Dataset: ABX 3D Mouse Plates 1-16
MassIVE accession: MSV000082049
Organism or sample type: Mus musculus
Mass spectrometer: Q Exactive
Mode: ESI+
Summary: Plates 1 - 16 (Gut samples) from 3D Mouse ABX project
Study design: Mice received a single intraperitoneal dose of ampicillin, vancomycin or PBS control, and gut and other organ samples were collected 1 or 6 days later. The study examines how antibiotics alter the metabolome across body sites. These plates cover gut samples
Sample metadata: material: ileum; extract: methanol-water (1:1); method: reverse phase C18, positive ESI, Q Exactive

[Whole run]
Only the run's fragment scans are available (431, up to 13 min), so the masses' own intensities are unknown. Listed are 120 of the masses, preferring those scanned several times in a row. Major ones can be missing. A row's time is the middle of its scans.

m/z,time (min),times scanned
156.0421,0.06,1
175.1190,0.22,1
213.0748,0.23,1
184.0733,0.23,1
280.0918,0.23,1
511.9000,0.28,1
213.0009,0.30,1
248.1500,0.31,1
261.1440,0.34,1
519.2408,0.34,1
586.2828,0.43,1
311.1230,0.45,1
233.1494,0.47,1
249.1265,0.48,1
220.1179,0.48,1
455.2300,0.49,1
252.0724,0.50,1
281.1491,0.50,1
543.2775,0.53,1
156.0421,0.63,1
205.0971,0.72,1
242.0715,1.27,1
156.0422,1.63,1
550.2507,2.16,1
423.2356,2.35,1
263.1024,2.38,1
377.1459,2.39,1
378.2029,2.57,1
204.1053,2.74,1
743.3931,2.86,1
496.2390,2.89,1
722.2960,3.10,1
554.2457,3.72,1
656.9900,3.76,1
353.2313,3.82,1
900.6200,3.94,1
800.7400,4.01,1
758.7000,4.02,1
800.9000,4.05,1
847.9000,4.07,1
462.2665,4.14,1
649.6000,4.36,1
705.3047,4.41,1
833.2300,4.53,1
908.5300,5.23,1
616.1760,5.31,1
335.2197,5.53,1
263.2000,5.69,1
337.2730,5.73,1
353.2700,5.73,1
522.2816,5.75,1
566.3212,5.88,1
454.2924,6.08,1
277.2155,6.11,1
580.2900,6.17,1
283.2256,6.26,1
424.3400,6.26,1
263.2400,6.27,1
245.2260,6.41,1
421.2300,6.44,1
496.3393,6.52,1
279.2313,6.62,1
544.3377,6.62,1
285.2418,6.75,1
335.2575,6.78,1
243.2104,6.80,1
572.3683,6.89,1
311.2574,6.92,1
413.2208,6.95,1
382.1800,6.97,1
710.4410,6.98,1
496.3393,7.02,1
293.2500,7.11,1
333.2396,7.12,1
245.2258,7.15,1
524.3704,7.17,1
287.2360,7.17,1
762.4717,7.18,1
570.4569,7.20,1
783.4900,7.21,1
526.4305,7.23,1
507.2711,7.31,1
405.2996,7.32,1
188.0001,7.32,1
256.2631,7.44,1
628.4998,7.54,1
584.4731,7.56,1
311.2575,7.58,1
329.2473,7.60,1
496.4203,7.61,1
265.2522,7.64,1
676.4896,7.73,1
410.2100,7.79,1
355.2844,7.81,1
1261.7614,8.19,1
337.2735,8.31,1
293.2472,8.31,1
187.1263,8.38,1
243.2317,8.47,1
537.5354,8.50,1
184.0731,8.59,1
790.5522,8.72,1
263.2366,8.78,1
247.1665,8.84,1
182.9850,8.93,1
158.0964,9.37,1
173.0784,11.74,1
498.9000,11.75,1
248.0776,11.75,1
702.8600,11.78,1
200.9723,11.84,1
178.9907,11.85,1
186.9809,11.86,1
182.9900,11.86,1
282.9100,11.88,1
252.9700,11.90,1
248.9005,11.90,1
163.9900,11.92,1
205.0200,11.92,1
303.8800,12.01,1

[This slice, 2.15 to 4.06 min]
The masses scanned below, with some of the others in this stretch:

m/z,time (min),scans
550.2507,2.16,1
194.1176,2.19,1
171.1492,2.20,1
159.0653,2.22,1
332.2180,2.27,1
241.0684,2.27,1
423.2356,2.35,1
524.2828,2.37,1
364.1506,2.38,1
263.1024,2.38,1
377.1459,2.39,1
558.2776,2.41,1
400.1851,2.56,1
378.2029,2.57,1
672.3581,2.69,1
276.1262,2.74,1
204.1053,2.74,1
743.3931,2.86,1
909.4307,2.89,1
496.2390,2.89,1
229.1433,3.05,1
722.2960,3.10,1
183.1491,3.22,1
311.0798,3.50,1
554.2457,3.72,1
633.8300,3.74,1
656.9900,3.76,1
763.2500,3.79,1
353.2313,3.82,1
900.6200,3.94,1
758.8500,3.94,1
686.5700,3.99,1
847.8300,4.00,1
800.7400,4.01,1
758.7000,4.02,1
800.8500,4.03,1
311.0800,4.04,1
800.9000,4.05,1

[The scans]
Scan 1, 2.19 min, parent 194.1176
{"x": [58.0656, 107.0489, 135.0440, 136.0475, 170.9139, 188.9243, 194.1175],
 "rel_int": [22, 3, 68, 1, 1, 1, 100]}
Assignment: Tentatively (4-carboxyphenyl)methyl-trimethylazanium, C[N+](C)(C)Cc1ccc(C(=O)O)cc1 (C11H16NO2, [M]+). Confidence 0.58.
Structure candidates for C11H16NO2 [M]+, most likely first: 58% (4-carboxyphenyl)methyl-trimethylazanium, C[N+](C)(C)Cc1ccc(C(=O)O)cc1; 6% (3-carboxyphenyl)methyl-trimethylazanium, C[N+](C)(C)Cc1cccc(C(=O)O)c1; 36% something else
Fragment ions: m/z 58.0656 C3H8N+; m/z 107.0489 C7H7O+ (loss of C4H9NO); m/z 135.0440 C8H7O2+ (loss of C3H9N); m/z 194.1175 precursor

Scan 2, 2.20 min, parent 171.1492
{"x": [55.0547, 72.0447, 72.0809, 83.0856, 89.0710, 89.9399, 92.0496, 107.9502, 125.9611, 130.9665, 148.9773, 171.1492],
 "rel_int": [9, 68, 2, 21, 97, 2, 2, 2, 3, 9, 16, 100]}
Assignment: Likely formula C9H18N2O ([M+H]+, ion C9H19N2O+). Confidence 0.90.
Structure candidates for C9H18N2O [M+H]+, most likely first: 28% 3-Cyclohexyl-1,1-dimethylurea, CN(C)C(=O)NC1CCCCC1; 72% something else
Fragment ions: m/z 55.0547 C4H7+; m/z 72.0447 C3H6NO+ (loss of C6H13N); m/z 83.0856 C6H11+ (loss of C3H8N2O); m/z 89.0710 C3H9N2O+ (loss of C6H10); m/z 171.1492 precursor

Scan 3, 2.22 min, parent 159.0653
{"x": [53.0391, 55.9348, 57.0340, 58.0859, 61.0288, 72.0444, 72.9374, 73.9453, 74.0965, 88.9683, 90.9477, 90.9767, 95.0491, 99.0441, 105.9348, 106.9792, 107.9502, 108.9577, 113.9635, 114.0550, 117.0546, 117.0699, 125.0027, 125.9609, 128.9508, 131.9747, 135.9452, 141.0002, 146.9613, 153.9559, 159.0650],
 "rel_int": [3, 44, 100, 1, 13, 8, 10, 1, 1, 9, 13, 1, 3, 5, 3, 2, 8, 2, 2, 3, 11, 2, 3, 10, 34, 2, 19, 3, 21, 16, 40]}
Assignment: Ion formula probably C7H11O4+. May be an in-source fragment.

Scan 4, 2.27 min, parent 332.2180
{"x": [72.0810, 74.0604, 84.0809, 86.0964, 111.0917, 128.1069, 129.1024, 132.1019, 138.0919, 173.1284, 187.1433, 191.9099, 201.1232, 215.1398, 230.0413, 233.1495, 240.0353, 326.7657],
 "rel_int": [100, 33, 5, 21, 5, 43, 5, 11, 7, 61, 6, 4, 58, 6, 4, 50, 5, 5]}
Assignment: Likely formula C15H29N3O5 ([M+H]+, ion C15H30N3O5+). Confidence 1.00.
Structure candidates for C15H29N3O5 [M+H]+, most likely first: 16% Val-Thr-Leu, CC(C)CC(NC(=O)C(NC(=O)C(N)C(C)C)C(C)O)C(=O)O; 6% Val-Thr-Ile, CCC(C)C(NC(=O)C(NC(=O)C(N)C(C)C)C(C)O)C(=O)O; 78% something else
Fragment ions: m/z 72.0810 C4H10N+; m/z 74.0604 C3H8NO+; m/z 84.0809 C5H10N+; m/z 86.0964 C5H12N+; m/z 111.0917 C6H11N2+; m/z 128.1069 C7H14NO+; m/z 129.1024 C6H13N2O+; m/z 132.1019 C6H14NO2+; m/z 138.0919 C8H12NO+; m/z 173.1284 C8H17N2O2+; m/z 187.1433 C9H19N2O2+; m/z 201.1232 C9H17N2O3+; m/z 215.1398 C10H19N2O3+; m/z 233.1495 C10H21N2O4+ (loss of C5H9NO)

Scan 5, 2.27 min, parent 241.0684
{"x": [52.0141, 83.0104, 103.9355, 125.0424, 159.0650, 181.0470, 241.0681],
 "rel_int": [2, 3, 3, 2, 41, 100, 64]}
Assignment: Tentatively triacetin, CC(=O)OCC(COC(C)=O)OC(C)=O (C9H14O6, [M+Na]+). Confidence 0.69.
Structure candidates for C9H14O6 [M+Na]+, most likely first: 69% triacetin, CC(=O)OCC(COC(C)=O)OC(C)=O; 31% something else
Fragment ions: m/z 159.0650 C7H11O4+ (loss of C2H3NaO2); m/z 181.0470 C7H10NaO4+ (loss of C2H4O2); m/z 241.0681 precursor

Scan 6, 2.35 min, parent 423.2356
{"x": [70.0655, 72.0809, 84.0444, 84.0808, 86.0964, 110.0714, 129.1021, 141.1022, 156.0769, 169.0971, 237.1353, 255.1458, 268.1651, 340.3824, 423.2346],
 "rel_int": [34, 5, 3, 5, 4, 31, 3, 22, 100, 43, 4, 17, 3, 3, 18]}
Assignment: Likely formula C19H30N6O5 ([M+H]+, ion C19H31N6O5+). Confidence 0.87.
Structure candidates for C19H30N6O5 [M+H]+, most likely first: 13% CC(NC(=O)C1CCCN1)C(=O)NC(C(=O)NC(Cc1cnc[nH]1)C(=O)O)C(C)C (in silico); 8% CC(N)C(=O)N1CCCC1C(=O)NC(C(=O)NC(Cc1cnc[nH]1)C(=O)O)C(C)C (in silico); 79% something else
Fragment ions: m/z 70.0655 C4H8N+; m/z 72.0809 C4H10N+; m/z 84.0808 C5H10N+; m/z 86.0964 C5H12N+; m/z 110.0714 C5H8N3+; m/z 141.1022 C7H13N2O+; m/z 156.0769 C6H10N3O2+; m/z 169.0971 C8H13N2O2+; m/z 237.1353 C11H17N4O2+; m/z 255.1458 C11H19N4O3+; m/z 423.2346 precursor

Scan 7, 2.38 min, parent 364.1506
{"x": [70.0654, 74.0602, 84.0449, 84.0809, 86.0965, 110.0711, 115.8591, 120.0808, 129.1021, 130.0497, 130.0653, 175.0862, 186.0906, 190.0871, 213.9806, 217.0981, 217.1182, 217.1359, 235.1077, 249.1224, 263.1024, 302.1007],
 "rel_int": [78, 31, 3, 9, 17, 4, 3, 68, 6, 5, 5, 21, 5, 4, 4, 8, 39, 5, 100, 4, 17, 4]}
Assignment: Ion formula probably C17H22N3O6+. This scan alone may not settle the call. Confidence 0.88.
Structure candidates for C17H23N3O7 [M+H-H2O]+, most likely first: 28% Glu-Ser-Phe, NC(CCC(=O)O)C(=O)NC(CO)C(=O)NC(Cc1ccccc1)C(=O)O; 72% something else
Fragment ions: m/z 70.0654 C4H8N+; m/z 74.0602 C3H8NO+; m/z 84.0809 C5H10N+; m/z 86.0965 C5H12N+; m/z 110.0711 C5H8N3+; m/z 120.0808 C8H10N+; m/z 129.1021 C6H13N2O+; m/z 130.0497 C5H8NO3+; m/z 130.0653 C9H8N+; m/z 175.0862 C10H11N2O+; m/z 186.0906 C12H12NO+; m/z 190.0871 C11H12NO2+; m/z 217.0981 C12H13N2O2+; m/z 217.1182 C9H17N2O4+; m/z 235.1077 C12H15N2O3+; m/z 263.1024 C13H15N2O4+

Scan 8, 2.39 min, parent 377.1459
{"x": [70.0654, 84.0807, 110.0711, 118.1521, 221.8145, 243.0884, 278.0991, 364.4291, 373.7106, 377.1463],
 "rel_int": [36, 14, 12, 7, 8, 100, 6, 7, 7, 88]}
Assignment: Tentatively Riboflavin, Cc1cc2nc3c(=O)[nH]c(=O)nc-3n(CC(O)C(O)C(O)CO)c2cc1C (C17H20N4O6, [M+H]+). Confidence 0.62. Class: Pteridines and derivatives.
Structure candidates for C17H20N4O6 [M+H]+, most likely first: 62% Riboflavin, Cc1cc2nc3c(=O)[nH]c(=O)nc-3n(CC(O)C(O)C(O)CO)c2cc1C; 4% Cc1ccc2c(nc3c(=O)[nH]c(=O)nc-3n2CC(O)C(O)C(O)CO)c1C; 34% something else
Fragment ions: m/z 70.0654 C4H8N+; m/z 84.0807 C5H10N+; m/z 110.0711 C5H8N3+; m/z 243.0884 C12H11N4O2+; m/z 377.1463 precursor

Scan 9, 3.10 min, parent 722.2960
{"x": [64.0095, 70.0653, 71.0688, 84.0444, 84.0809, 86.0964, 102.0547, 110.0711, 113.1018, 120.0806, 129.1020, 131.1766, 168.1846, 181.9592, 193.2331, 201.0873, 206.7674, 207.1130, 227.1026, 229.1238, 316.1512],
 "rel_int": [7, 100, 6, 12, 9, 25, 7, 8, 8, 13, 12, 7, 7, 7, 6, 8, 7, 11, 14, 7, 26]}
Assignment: Ion formula probably C31H44N7O13+. This scan alone may not settle the call. Confidence 0.76.
Fragment ions: m/z 70.0653 C4H8N+; m/z 84.0444 C4H6NO+; m/z 84.0809 C5H10N+; m/z 86.0964 C5H12N+; m/z 102.0547 C4H8NO2+; m/z 110.0711 C5H8N3+; m/z 120.0806 C8H10N+; m/z 129.1020 C6H13N2O+; m/z 201.0873 C8H13N2O4+; m/z 207.1130 C11H15N2O2+; m/z 227.1026 C10H15N2O4+

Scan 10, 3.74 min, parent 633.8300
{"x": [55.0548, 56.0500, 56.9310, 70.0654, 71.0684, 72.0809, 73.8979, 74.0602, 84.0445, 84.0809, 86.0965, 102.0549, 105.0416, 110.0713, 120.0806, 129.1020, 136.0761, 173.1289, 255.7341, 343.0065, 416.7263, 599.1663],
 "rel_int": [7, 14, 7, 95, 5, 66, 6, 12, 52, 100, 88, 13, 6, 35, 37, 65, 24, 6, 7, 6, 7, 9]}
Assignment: Low-mass fragments fit 136.0761 C8H10NO+, 120.0806 C8H10N+, 110.0713 C5H8N3+, 102.0549 C4H8NO2+, 86.0965 C5H12N+, 84.0809 C5H10N+, 84.0445 C4H6NO+, 74.0602 C3H8NO+, 72.0809 C4H10N+, 70.0654 C4H8N+, 56.0500 C3H6N+, 55.0548 C4H7+. Often a marker: 136.0761 (tyrosine immonium), 120.0806 (phenylalanine immonium), 110.0713 (histidine immonium); isomers are possible.

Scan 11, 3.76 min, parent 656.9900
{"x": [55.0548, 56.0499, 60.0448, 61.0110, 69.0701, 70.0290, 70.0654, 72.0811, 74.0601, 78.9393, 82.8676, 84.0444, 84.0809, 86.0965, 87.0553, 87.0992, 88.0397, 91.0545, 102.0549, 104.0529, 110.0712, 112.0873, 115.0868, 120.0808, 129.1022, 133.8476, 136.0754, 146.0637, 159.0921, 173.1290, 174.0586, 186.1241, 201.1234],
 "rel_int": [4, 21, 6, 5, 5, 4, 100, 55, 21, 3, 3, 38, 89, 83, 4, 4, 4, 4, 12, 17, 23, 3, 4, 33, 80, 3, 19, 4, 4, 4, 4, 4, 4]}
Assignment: Low-mass fragments fit 129.1022 C6H13N2O+, 120.0808 C8H10N+, 110.0712 C5H8N3+, 102.0549 C4H8NO2+, 86.0965 C5H12N+, 84.0809 C5H10N+, 84.0444 C4H6NO+, 74.0601 C3H8NO+, 72.0811 C4H10N+, 70.0654 C4H8N+, 60.0448 C2H6NO+, 56.0499 C3H6N+. Often a marker: 120.0808 (phenylalanine immonium), 110.0712 (histidine immonium), 86.0965 (leucine or isoleucine immonium); isomers are possible.

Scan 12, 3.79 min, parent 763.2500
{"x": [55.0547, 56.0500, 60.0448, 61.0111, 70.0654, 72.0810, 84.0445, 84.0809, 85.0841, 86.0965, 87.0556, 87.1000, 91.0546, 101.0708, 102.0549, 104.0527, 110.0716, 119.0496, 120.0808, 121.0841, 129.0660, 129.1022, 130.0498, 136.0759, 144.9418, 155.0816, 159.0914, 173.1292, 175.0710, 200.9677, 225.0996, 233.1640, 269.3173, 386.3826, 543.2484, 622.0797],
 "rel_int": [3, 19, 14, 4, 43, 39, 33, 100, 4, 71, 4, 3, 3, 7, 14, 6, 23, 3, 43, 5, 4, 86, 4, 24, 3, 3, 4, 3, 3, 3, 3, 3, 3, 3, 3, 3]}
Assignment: Low-mass fragments fit 136.0759 C8H10NO+, 129.1022 C6H13N2O+, 120.0808 C8H10N+, 102.0549 C4H8NO2+, 101.0708 C4H9N2O+, 86.0965 C5H12N+, 84.0809 C5H10N+, 84.0445 C4H6NO+, 72.0810 C4H10N+, 70.0654 C4H8N+, 60.0448 C2H6NO+, 56.0500 C3H6N+. Often a marker: 136.0759 (tyrosine immonium), 120.0808 (phenylalanine immonium), 86.0965 (leucine or isoleucine immonium); isomers are possible.

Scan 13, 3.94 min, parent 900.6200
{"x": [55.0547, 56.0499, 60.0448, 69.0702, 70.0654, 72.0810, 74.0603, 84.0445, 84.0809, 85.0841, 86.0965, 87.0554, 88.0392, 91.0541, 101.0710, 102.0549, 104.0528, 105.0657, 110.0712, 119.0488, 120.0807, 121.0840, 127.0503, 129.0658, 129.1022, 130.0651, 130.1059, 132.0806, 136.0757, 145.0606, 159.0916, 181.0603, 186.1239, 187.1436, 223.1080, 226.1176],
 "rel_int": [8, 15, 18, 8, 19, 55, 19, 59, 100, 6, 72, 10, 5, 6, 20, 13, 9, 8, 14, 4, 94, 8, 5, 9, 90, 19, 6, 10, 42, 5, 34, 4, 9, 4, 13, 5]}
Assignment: Low-mass fragments fit 159.0916 C10H11N2+, 136.0757 C8H10NO+, 132.0806 C9H10N+, 130.0651 C9H8N+, 129.1022 C6H13N2O+, 129.0658 C5H9N2O2+, 120.0807 C8H10N+, 110.0712 C5H8N3+, 105.0657 C3H9N2O2+, 102.0549 C4H8NO2+, 101.0710 C4H9N2O+, 91.0541 C7H7+, 87.0554 C3H7N2O+, 86.0965 C5H12N+, 84.0809 C5H10N+, 84.0445 C4H6NO+, 74.0603 C3H8NO+, 72.0810 C4H10N+, 70.0654 C4H8N+, 69.0702 C5H9+, 60.0448 C2H6NO+, 56.0499 C3H6N+, 55.0547 C4H7+. Often a marker: 159.0916 (tryptophan immonium), 136.0757 (tyrosine immonium), 130.0651 (indole methylene); isomers are possible.

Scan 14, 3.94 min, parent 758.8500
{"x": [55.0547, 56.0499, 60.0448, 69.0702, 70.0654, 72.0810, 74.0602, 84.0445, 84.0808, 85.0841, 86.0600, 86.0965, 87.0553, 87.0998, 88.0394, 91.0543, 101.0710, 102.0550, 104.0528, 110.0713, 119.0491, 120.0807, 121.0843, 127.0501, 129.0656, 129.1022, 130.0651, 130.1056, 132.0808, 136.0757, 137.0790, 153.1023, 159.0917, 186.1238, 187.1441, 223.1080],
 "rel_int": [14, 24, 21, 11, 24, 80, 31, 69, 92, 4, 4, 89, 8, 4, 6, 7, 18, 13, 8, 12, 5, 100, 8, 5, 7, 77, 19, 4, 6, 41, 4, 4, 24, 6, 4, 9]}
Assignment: Low-mass fragments fit 159.0917 C10H11N2+, 136.0757 C8H10NO+, 132.0808 C9H10N+, 130.0651 C9H8N+, 129.1022 C6H13N2O+, 129.0656 C5H9N2O2+, 120.0807 C8H10N+, 110.0713 C5H8N3+, 102.0550 C4H8NO2+, 101.0710 C4H9N2O+, 91.0543 C7H7+, 88.0394 C3H6NO2+, 87.0553 C3H7N2O+, 86.0965 C5H12N+, 84.0808 C5H10N+, 84.0445 C4H6NO+, 74.0602 C3H8NO+, 72.0810 C4H10N+, 70.0654 C4H8N+, 69.0702 C5H9+, 60.0448 C2H6NO+, 56.0499 C3H6N+, 55.0547 C4H7+. Often a marker: 159.0917 (tryptophan immonium), 136.0757 (tyrosine immonium), 130.0651 (indole methylene); isomers are possible.

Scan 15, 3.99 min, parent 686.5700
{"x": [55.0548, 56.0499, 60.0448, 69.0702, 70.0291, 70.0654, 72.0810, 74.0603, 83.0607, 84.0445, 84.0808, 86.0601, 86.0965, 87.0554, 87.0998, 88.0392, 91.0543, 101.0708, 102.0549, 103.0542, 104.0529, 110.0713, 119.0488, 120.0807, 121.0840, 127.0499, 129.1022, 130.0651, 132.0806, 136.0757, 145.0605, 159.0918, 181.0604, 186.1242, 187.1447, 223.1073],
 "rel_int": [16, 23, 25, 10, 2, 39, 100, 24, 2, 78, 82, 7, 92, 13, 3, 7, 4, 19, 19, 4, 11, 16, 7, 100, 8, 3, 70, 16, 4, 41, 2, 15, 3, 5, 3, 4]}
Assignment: Low-mass fragments fit 159.0918 C10H11N2+, 136.0757 C8H10NO+, 130.0651 C9H8N+, 129.1022 C6H13N2O+, 120.0807 C8H10N+, 110.0713 C5H8N3+, 102.0549 C4H8NO2+, 101.0708 C4H9N2O+, 88.0392 C3H6NO2+, 87.0554 C3H7N2O+, 86.0965 C5H12N+, 86.0601 C4H8NO+, 84.0808 C5H10N+, 84.0445 C4H6NO+, 74.0603 C3H8NO+, 72.0810 C4H10N+, 70.0654 C4H8N+, 69.0702 C5H9+, 60.0448 C2H6NO+, 56.0499 C3H6N+, 55.0548 C4H7+. Often a marker: 159.0918 (tryptophan immonium), 136.0757 (tyrosine immonium), 130.0651 (indole methylene); isomers are possible.

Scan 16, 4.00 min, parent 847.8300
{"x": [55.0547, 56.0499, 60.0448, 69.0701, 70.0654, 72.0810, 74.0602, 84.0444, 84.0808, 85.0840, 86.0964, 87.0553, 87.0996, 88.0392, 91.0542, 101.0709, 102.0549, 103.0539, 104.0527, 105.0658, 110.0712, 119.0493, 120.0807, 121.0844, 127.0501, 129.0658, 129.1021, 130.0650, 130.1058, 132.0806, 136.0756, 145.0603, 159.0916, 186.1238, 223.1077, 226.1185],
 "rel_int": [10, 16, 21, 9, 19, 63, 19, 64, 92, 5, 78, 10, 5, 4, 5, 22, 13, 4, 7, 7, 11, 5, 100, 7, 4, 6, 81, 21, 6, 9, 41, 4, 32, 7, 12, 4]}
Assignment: Low-mass fragments fit 159.0916 C10H11N2+, 136.0756 C8H10NO+, 132.0806 C9H10N+, 130.0650 C9H8N+, 129.1021 C6H13N2O+, 129.0658 C5H9N2O2+, 120.0807 C8H10N+, 110.0712 C5H8N3+, 105.0658 C3H9N2O2+, 102.0549 C4H8NO2+, 101.0709 C4H9N2O+, 91.0542 C7H7+, 87.0553 C3H7N2O+, 86.0964 C5H12N+, 84.0808 C5H10N+, 84.0444 C4H6NO+, 74.0602 C3H8NO+, 72.0810 C4H10N+, 70.0654 C4H8N+, 69.0701 C5H9+, 60.0448 C2H6NO+, 56.0499 C3H6N+, 55.0547 C4H7+. Often a marker: 159.0916 (tryptophan immonium), 136.0756 (tyrosine immonium), 130.0650 (indole methylene); isomers are possible.

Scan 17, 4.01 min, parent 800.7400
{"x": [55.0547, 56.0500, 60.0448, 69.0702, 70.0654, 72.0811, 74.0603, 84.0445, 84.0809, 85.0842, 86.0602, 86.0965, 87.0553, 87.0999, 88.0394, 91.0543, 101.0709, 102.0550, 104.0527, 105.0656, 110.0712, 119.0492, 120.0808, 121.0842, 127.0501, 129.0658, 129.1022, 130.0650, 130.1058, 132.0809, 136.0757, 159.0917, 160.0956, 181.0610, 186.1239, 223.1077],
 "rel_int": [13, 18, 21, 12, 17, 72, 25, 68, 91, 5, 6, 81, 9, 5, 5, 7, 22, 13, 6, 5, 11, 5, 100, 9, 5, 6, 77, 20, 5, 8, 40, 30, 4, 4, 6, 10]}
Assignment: Low-mass fragments fit 159.0917 C10H11N2+, 136.0757 C8H10NO+, 132.0809 C9H10N+, 130.0650 C9H8N+, 129.1022 C6H13N2O+, 129.0658 C5H9N2O2+, 120.0808 C8H10N+, 110.0712 C5H8N3+, 105.0656 C3H9N2O2+, 102.0550 C4H8NO2+, 101.0709 C4H9N2O+, 91.0543 C7H7+, 87.0553 C3H7N2O+, 86.0965 C5H12N+, 86.0602 C4H8NO+, 84.0809 C5H10N+, 84.0445 C4H6NO+, 74.0603 C3H8NO+, 72.0811 C4H10N+, 70.0654 C4H8N+, 69.0702 C5H9+, 60.0448 C2H6NO+, 56.0500 C3H6N+, 55.0547 C4H7+. Often a marker: 159.0917 (tryptophan immonium), 136.0757 (tyrosine immonium), 130.0650 (indole methylene); isomers are possible.

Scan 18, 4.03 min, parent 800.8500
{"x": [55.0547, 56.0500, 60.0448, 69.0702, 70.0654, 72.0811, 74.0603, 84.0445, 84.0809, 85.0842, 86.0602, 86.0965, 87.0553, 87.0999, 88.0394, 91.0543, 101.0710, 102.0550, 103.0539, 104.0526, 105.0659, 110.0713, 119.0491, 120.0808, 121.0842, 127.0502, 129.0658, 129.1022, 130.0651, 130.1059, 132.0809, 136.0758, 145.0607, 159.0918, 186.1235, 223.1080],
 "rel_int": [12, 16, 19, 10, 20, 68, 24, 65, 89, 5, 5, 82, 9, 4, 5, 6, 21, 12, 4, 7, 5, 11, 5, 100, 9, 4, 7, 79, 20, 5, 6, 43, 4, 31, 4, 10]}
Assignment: Low-mass fragments fit 159.0918 C10H11N2+, 136.0758 C8H10NO+, 132.0809 C9H10N+, 130.0651 C9H8N+, 129.1022 C6H13N2O+, 129.0658 C5H9N2O2+, 120.0808 C8H10N+, 110.0713 C5H8N3+, 105.0659 C3H9N2O2+, 102.0550 C4H8NO2+, 101.0710 C4H9N2O+, 91.0543 C7H7+, 88.0394 C3H6NO2+, 87.0553 C3H7N2O+, 86.0965 C5H12N+, 86.0602 C4H8NO+, 84.0809 C5H10N+, 84.0445 C4H6NO+, 74.0603 C3H8NO+, 72.0811 C4H10N+, 70.0654 C4H8N+, 69.0702 C5H9+, 60.0448 C2H6NO+, 56.0500 C3H6N+, 55.0547 C4H7+. Often a marker: 159.0918 (tryptophan immonium), 136.0758 (tyrosine immonium), 130.0651 (indole methylene); isomers are possible.

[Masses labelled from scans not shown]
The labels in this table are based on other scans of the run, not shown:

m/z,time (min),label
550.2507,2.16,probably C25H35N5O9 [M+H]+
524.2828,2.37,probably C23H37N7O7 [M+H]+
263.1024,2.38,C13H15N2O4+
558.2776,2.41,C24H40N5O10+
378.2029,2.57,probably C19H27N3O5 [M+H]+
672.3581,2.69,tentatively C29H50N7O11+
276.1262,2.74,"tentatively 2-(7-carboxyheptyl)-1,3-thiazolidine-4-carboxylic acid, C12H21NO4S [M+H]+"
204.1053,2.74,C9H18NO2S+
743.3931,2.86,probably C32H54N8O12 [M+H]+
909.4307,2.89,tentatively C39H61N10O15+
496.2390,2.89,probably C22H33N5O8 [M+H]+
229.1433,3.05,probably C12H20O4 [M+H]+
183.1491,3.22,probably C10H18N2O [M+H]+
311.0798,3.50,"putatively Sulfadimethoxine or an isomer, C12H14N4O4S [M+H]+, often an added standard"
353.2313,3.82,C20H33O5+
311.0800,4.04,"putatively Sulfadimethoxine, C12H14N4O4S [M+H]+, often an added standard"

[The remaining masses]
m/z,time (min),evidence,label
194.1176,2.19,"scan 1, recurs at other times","tentatively (4-carboxyphenyl)methyl-trimethylazanium, C11H16NO2 [M]+, usually a lab contaminant (perhaps background, or a peak's tail)"
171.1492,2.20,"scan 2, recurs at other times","probably C9H18N2O [M+H]+ (perhaps background, or a peak's tail)"
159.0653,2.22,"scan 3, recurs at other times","tentatively C7H11O4+ (perhaps background, or a peak's tail)"
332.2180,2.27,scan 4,probably C15H29N3O5 [M+H]+
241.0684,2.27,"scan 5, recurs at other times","tentatively triacetin, C9H14O6 [M+Na]+ (perhaps background, or a peak's tail)"
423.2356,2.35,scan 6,probably C19H30N6O5 [M+H]+
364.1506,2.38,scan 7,tentatively C17H22N3O6+
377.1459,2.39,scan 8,"tentatively Riboflavin, C17H20N4O6 [M+H]+"
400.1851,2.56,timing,probably [M+Na]+ of the molecule that gives 378.2029 (C19H27N3O5)
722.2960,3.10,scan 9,tentatively C31H44N7O13+
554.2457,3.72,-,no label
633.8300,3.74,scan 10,no label
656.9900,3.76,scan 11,no label
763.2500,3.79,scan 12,no label
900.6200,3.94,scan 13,no label
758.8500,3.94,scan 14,no label
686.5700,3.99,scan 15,no label
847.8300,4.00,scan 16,no label
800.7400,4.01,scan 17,no label
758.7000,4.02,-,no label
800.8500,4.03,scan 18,no label
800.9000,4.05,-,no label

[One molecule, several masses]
- At 2.57 min, 2 masses probably come from one molecule, C19H27N3O5: 378.2029 [M+H]+ and 400.1851 [M+Na]+.